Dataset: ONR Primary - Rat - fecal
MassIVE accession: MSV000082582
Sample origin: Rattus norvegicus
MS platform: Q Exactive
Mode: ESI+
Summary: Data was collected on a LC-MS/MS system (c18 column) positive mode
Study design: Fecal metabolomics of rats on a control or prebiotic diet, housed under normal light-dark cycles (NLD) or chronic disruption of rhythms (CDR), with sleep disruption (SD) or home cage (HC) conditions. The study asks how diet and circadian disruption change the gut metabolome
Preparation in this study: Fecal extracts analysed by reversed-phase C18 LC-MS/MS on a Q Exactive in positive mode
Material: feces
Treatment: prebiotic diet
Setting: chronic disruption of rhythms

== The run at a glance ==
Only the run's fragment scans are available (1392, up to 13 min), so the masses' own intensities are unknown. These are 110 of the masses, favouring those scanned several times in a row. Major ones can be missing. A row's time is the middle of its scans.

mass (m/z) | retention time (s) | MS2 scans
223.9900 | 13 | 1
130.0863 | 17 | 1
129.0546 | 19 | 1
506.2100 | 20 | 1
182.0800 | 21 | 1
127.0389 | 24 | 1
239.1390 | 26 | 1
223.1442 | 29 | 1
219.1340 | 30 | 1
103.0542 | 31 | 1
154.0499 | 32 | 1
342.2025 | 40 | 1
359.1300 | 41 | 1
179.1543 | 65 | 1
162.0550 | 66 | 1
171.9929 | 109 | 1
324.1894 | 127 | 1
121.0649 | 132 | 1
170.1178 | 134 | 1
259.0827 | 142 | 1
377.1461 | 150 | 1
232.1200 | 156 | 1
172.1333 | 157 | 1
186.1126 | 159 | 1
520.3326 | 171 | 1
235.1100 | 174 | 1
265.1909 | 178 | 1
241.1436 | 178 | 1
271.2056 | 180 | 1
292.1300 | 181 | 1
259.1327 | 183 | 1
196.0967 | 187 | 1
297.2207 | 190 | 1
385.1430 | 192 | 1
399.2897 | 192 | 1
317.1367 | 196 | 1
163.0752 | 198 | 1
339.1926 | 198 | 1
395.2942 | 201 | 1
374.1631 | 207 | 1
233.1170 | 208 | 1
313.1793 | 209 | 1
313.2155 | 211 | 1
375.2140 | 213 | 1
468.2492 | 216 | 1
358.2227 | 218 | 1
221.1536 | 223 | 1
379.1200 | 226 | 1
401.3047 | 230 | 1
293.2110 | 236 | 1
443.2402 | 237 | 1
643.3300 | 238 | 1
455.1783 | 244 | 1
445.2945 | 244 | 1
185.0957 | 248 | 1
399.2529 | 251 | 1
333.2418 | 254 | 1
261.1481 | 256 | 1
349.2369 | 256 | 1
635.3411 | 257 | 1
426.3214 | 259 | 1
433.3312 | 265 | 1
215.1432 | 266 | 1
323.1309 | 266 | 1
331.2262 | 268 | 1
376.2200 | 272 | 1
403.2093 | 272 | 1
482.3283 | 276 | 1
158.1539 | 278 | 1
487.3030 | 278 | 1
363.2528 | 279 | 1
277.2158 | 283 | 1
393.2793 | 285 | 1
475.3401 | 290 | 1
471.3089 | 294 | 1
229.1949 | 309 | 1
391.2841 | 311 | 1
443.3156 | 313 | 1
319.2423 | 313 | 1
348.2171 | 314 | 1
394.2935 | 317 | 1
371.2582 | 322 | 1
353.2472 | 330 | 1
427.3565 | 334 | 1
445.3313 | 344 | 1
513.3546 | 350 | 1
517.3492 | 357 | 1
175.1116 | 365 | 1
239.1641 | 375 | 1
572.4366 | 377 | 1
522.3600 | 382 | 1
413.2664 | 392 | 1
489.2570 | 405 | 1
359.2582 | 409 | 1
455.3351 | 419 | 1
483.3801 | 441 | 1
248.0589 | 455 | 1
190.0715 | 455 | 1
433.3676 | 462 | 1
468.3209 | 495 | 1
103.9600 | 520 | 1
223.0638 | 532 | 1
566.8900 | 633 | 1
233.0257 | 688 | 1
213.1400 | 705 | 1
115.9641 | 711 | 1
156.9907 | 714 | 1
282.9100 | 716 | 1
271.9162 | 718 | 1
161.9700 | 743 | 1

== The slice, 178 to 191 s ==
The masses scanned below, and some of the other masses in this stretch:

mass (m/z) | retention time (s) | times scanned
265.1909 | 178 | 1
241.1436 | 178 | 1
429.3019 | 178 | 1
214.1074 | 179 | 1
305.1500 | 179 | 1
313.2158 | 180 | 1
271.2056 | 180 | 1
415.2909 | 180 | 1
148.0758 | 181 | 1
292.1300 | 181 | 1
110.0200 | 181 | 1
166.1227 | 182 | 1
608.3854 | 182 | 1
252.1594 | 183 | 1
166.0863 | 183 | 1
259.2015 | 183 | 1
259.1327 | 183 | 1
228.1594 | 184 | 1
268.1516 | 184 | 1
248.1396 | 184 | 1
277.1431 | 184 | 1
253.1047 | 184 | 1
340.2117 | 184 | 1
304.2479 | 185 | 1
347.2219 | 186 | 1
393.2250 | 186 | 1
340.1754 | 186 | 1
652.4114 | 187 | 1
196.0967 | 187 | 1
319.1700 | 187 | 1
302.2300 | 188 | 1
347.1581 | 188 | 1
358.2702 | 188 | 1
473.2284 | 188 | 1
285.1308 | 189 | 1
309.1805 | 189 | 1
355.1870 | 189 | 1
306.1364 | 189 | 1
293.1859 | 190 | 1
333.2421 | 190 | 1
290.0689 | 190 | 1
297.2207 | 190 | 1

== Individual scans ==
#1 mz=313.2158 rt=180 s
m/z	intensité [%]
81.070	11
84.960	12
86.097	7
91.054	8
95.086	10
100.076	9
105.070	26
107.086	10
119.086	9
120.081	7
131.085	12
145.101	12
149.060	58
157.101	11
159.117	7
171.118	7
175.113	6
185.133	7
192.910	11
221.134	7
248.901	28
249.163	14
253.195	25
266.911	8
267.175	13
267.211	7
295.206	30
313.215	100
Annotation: Precursor loses H2O to 295.206, CH2O2 to 267.211, C2H6O to 267.175, C2H4O2 to 253.195. Fragments with one fitting formula: 171.118 C13H15+, 159.117 C12H15+, 157.101 C12H13+, 145.101 C11H13+, 131.085 C10H11+, 120.081 C8H10N+, 119.086 C9H11+, 107.086 C8H11+, 105.070 C8H9+, 100.076 C5H10NO+, 95.086 C7H11+, 91.054 C7H7+, 86.097 C5H12N+, 81.070 C6H9+. Formula: undetermined. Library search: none.

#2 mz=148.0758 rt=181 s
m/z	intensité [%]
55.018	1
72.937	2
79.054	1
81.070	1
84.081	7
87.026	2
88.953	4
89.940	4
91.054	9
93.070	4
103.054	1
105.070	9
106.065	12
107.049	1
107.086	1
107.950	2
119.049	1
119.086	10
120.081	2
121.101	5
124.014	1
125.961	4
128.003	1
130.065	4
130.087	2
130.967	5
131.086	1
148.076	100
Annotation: Composition C9H10NO+; not identified further.

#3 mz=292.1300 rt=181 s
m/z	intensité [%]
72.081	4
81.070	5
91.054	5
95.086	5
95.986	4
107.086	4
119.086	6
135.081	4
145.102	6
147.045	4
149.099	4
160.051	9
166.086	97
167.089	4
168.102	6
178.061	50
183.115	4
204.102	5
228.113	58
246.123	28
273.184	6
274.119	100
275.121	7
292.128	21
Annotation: Likely formula C14H17N3O4 ([M+H]+, ion C14H18N3O4+).
Fragment ions: 292.128 C14H18N3O4+ precursor | 274.119 C14H16N3O3+ loss of H2O | 246.123 C13H16N3O2+ loss of CH2O2 | 228.113 C13H14N3O+ loss of CH2O2 + H2O | 204.102 C12H14NO2+ loss of C2H4N2O2 | 178.061 C8H8N3O2+ | 168.102 C9H14NO2+ | 166.086 C9H12NO2+ | 160.051 C8H6N3O+ | 147.045 C9H7O2+ | 145.102 C11H13+ | 135.081 C9H11O+ | 119.086 C9H11+ | 107.086 C8H11+ | 95.086 C7H11+ | 91.054 C7H7+ | 81.070 C6H9+

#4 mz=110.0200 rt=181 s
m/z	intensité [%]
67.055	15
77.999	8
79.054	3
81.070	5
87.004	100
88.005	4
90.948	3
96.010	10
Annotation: Reads as inorganic or metal-containing ion. A better scan would help confirm this.

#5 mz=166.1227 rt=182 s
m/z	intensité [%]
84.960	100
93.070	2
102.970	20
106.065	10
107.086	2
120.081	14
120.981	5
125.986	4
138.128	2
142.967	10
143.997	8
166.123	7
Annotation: Ion formula probably C10H16NO+. Much of the strong signal is not assigned to this ion.

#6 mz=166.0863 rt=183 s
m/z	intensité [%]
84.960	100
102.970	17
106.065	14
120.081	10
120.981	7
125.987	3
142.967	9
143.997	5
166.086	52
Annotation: Composition C9H12NO2+; not identified further. Much of the strong signal is not assigned to this ion.

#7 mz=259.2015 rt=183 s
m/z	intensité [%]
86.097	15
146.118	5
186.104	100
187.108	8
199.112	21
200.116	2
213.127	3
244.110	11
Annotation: Likely formula C13H26N2O3 ([M+H]+, ion C13H27N2O3+). Much of the strong signal is not assigned to this ion.

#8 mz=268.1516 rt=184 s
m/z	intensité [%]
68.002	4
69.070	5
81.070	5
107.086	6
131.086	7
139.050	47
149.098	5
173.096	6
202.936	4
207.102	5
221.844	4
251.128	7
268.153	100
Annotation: Composition C12H23NNaO4+; not identified further. Another ion of the same compound would help confirm this.

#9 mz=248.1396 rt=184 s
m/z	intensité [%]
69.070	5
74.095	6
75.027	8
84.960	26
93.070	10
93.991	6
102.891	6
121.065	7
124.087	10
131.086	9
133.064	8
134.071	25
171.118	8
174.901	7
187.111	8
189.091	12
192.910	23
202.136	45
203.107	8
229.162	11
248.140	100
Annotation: Ion formula probably C13H18N3O2+. A better scan would help confirm this.

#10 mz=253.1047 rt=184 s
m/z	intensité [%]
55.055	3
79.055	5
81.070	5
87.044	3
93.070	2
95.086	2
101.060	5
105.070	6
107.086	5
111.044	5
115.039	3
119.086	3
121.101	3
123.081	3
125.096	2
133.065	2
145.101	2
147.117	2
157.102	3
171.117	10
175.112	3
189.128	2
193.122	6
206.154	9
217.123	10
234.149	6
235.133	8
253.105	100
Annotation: Composition C11H18NaO5+; not identified further. Another ion of the same compound would help confirm this.
Fragment ions: 253.105 C11H18NaO5+ precursor | 133.065 C9H9O+ | 125.096 C8H13O+ | 123.081 C8H11O+ | 121.101 C9H13+ | 119.086 C9H11+ | 115.039 C5H7O3+ | 111.044 C6H7O2+ | 107.086 C8H11+ | 105.070 C8H9+ | 101.060 C5H9O2+ | 95.086 C7H11+ | 93.070 C7H9+ | 87.044 C4H7O2+ | 81.070 C6H9+ | 79.055 C6H7+ | 55.055 C4H7+

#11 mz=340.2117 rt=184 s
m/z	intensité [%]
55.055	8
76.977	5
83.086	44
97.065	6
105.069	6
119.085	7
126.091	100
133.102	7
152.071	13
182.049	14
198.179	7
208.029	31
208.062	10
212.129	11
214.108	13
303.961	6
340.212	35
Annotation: Ion formula probably C18H30NO5+.
Fragment ions: 340.212 C18H30NO5+ precursor | 214.108 C10H16NO4+ | 212.129 C11H18NO3+ | 152.071 C8H10NO2+ | 133.102 C10H13+ | 126.091 C7H12NO+ | 119.085 C9H11+ | 97.065 C6H9O+ | 83.086 C6H11+ | 55.055 C4H7+
Chance of each structure for C18H29NO5 [M+H]+: CC(O)C(C(=O)O)N(C(=O)C1CCCCC1)C(=O)C1CCCCC1 (in silico), p=0.07 | CCC(OC1CCCCC1)C(=O)N1CC2COCCC2(C(=O)O)C1, p=0.03 | other, p=0.90

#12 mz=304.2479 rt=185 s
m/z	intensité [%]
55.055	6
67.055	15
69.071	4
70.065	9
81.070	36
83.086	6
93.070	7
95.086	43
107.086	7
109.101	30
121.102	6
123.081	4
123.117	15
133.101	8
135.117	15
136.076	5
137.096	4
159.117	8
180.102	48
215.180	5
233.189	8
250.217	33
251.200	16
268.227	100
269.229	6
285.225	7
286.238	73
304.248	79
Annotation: Likely formula C16H33NO4 ([M+H]+, ion C16H34NO4+).
Fragment ions: 304.248 C16H34NO4+ precursor | 286.238 C16H32NO3+ loss of H2O | 268.227 C16H30NO2+ loss of 2 H2O | 251.200 C16H27O2+ loss of 2 H2O + NH3 | 250.217 C16H28NO+ loss of 3 H2O | 233.189 C16H25O+ | 215.180 C16H23+ | 159.117 C12H15+ | 137.096 C9H13O+ | 136.076 C8H10NO+ | 135.117 C10H15+ | 133.101 C10H13+ | 123.117 C9H15+ | 123.081 C8H11O+ | 121.102 C9H13+ | 109.101 C8H13+ | 107.086 C8H11+ | 95.086 C7H11+ | 93.070 C7H9+ | 83.086 C6H11+ | 81.070 C6H9+ | 70.065 C4H8N+ | 69.071 C5H9+ | 67.055 C5H7+ | 55.055 C4H7+

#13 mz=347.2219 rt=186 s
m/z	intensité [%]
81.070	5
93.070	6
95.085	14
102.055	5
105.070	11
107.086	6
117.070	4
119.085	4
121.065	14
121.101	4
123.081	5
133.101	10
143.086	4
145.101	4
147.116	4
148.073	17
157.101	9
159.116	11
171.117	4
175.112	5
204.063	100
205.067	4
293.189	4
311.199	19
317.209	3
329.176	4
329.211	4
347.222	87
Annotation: Likely formula C21H30O4 ([M+H]+, ion C21H31O4+).

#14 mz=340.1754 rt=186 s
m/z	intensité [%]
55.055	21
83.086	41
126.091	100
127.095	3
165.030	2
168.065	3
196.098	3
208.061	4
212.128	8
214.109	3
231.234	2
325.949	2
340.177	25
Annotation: Ion formula probably C17H26NO6+.
Fragment ions: 340.177 C17H26NO6+ precursor | 212.128 C11H18NO3+ | 126.091 C7H12NO+ | 83.086 C6H11+ | 55.055 C4H7+

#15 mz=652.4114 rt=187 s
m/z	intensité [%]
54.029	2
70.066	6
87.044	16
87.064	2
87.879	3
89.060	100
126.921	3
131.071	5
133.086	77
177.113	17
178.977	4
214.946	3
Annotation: [M+NH4]+ of C28H58O15, probably HO-PEG14-OH, OCCOCCOCCOCCOCCOCCOCCOCCOCCOCCOCCOCCOCCOCCO. Class: Organooxygen compounds.
Fragment ions: 177.113 C8H17O4+ | 133.086 C6H13O3+ | 131.071 C6H11O3+ | 89.060 C4H9O2+ | 87.044 C4H7O2+
Chance of each structure for C28H58O15 [M+NH4]+: HO-PEG14-OH, OCCOCCOCCOCCOCCOCCOCCOCCOCCOCCOCCOCCOCCOCCO, p=0.85 | other, p=0.15

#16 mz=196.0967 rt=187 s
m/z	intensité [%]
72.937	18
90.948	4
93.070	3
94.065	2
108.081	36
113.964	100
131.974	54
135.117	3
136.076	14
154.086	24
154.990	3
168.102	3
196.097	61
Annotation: Ion formula probably C10H14NO3+. Much of the strong signal is not assigned to this ion.

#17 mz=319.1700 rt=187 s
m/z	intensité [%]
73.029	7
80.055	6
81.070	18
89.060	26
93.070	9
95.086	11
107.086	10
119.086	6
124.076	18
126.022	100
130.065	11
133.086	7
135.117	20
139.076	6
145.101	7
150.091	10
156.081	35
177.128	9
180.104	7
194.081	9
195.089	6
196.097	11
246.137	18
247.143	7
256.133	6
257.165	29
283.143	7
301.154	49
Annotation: Fragments with one fitting formula: 156.081 C11H10N+, 145.101 C11H13+, 135.117 C10H15+, 133.086 C6H13O3+, 130.065 C9H8N+, 124.076 C7H10NO+, 119.086 C9H11+, 107.086 C8H11+, 95.086 C7H11+, 93.070 C7H9+, 89.060 C4H9O2+, 81.070 C6H9+, 73.029 C3H5O2+. Often a marker: 89.060 (polyethylene glycol unit); isomers are possible. Formula: undetermined. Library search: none.

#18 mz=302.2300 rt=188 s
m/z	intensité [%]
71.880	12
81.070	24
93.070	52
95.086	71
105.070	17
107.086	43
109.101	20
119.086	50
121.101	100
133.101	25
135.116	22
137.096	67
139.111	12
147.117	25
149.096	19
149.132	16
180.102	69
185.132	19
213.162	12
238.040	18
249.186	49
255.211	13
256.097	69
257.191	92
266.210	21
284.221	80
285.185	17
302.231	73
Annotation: Precursor loses H2O to 284.221, 2 H2O to 266.210. Fragments with one fitting formula: 95.086 C7H11+, 93.070 C7H9+, 81.070 C6H9+. Formula: undetermined. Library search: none.

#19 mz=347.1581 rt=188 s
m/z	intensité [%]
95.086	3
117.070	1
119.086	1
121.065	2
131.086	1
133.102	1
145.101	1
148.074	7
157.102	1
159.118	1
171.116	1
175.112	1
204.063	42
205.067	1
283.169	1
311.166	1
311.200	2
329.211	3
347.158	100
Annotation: Ion formula probably C16H24N2NaO5+. A better scan would help confirm this.
Fragment ions: 347.158 C16H24N2NaO5+ precursor | 204.063 C9H11NNaO3+ | 148.074 C7H11NNaO+ | 121.065 C8H9O+ | 95.086 C7H11+

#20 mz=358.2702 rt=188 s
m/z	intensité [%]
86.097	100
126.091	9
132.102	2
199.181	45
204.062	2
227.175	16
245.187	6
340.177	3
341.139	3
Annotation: Likely formula C18H35N3O4 ([M+H]+, ion C18H36N3O4+).
Fragment ions: 245.187 C12H25N2O3+ | 227.175 C12H23N2O2+ | 199.181 C11H23N2O+ | 126.091 C7H12NO+ | 86.097 C5H12N+
Chance of each structure for C18H35N3O4 [M+H]+: Leu-leu-leu, CC(C)CC(N)C(=O)NC(CC(C)C)C(=O)NC(CC(C)C)C(=O)O, p=0.15 | Ile-Ile-Ile, CCC(C)C(N)C(=O)NC(C(=O)NC(C(=O)O)C(C)CC)C(C)CC, p=0.04 | other, p=0.81

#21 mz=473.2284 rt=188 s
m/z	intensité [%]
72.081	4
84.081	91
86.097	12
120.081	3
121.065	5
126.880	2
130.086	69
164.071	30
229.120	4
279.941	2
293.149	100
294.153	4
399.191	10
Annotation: Formula candidates: C25H33N2O7+ 0.73. Under C25H33N2O7+: assigned product ions: 399.191 C22H27N2O5+, 293.149 C15H21N2O4+, 164.071 C9H10NO2+, 130.086 C6H12NO2+, 121.065 C8H9O+, 86.097 C5H12N+, 84.081 C5H10N+. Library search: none.

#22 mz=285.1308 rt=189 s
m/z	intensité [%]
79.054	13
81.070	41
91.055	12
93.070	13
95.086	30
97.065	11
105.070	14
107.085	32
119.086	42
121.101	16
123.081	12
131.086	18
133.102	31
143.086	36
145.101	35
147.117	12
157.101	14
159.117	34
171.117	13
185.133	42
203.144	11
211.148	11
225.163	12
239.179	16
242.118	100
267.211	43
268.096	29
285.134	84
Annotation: Fragments with one fitting formula: 171.117 C13H15+, 159.117 C12H15+, 147.117 C11H15+, 145.101 C11H13+, 143.086 C11H11+, 133.102 C10H13+, 131.086 C10H11+, 123.081 C8H11O+, 121.101 C9H13+, 119.086 C9H11+, 107.085 C8H11+, 105.070 C8H9+, 97.065 C6H9O+, 95.086 C7H11+, 93.070 C7H9+, 91.055 C7H7+, 81.070 C6H9+, 79.054 C6H7+. Formula: undetermined. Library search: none.

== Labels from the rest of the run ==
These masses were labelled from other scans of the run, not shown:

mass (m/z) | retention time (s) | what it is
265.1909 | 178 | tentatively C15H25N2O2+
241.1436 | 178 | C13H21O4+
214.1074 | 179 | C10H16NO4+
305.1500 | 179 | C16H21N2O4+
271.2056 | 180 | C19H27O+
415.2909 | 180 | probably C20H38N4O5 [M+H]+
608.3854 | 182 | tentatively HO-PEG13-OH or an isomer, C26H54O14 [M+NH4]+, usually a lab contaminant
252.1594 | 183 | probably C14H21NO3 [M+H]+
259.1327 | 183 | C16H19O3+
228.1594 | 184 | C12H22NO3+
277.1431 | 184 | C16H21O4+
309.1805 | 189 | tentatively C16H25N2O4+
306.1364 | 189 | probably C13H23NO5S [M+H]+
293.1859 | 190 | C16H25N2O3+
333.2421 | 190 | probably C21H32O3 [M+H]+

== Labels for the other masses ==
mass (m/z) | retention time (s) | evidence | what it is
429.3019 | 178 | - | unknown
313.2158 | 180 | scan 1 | unknown
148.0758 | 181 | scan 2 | probably C9H10NO+
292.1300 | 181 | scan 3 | probably C14H17N3O4 [M+H]+
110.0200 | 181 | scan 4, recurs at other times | probably an inorganic or metal-containing ion (perhaps background, or a peak's tail)
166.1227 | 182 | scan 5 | tentatively C10H16NO+ (the spectrum may be mixed)
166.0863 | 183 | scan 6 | probably C9H12NO2+ (the spectrum may be mixed)
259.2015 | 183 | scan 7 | probably C13H26N2O3 [M+H]+ (the spectrum may be mixed)
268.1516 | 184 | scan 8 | probably C12H23NNaO4+
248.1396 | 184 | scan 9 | tentatively C13H18N3O2+
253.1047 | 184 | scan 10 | probably C11H18NaO5+
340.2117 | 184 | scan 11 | tentatively C18H30NO5+
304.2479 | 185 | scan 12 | probably C16H33NO4 [M+H]+
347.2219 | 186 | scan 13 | probably C21H30O4 [M+H]+
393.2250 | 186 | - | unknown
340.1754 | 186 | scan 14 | tentatively C17H26NO6+
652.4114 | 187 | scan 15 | likely HO-PEG14-OH, C28H58O15 [M+NH4]+, usually a lab contaminant
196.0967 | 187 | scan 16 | tentatively C10H14NO3+ (the spectrum may be mixed)
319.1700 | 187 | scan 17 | unknown
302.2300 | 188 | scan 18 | unknown
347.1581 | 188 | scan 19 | tentatively C16H24N2NaO5+
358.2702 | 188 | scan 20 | probably C18H35N3O4 [M+H]+
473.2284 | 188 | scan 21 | unknown
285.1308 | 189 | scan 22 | unknown
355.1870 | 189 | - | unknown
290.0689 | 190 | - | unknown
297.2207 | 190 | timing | probably [M+H-2H2O]+ of the molecule that gives 333.2421 (C21H32O3)

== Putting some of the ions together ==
- At 190 s, 2 masses probably come from one molecule, C21H32O3: 333.2421 [M+H]+ and 297.2207 [M+H-2H2O]+.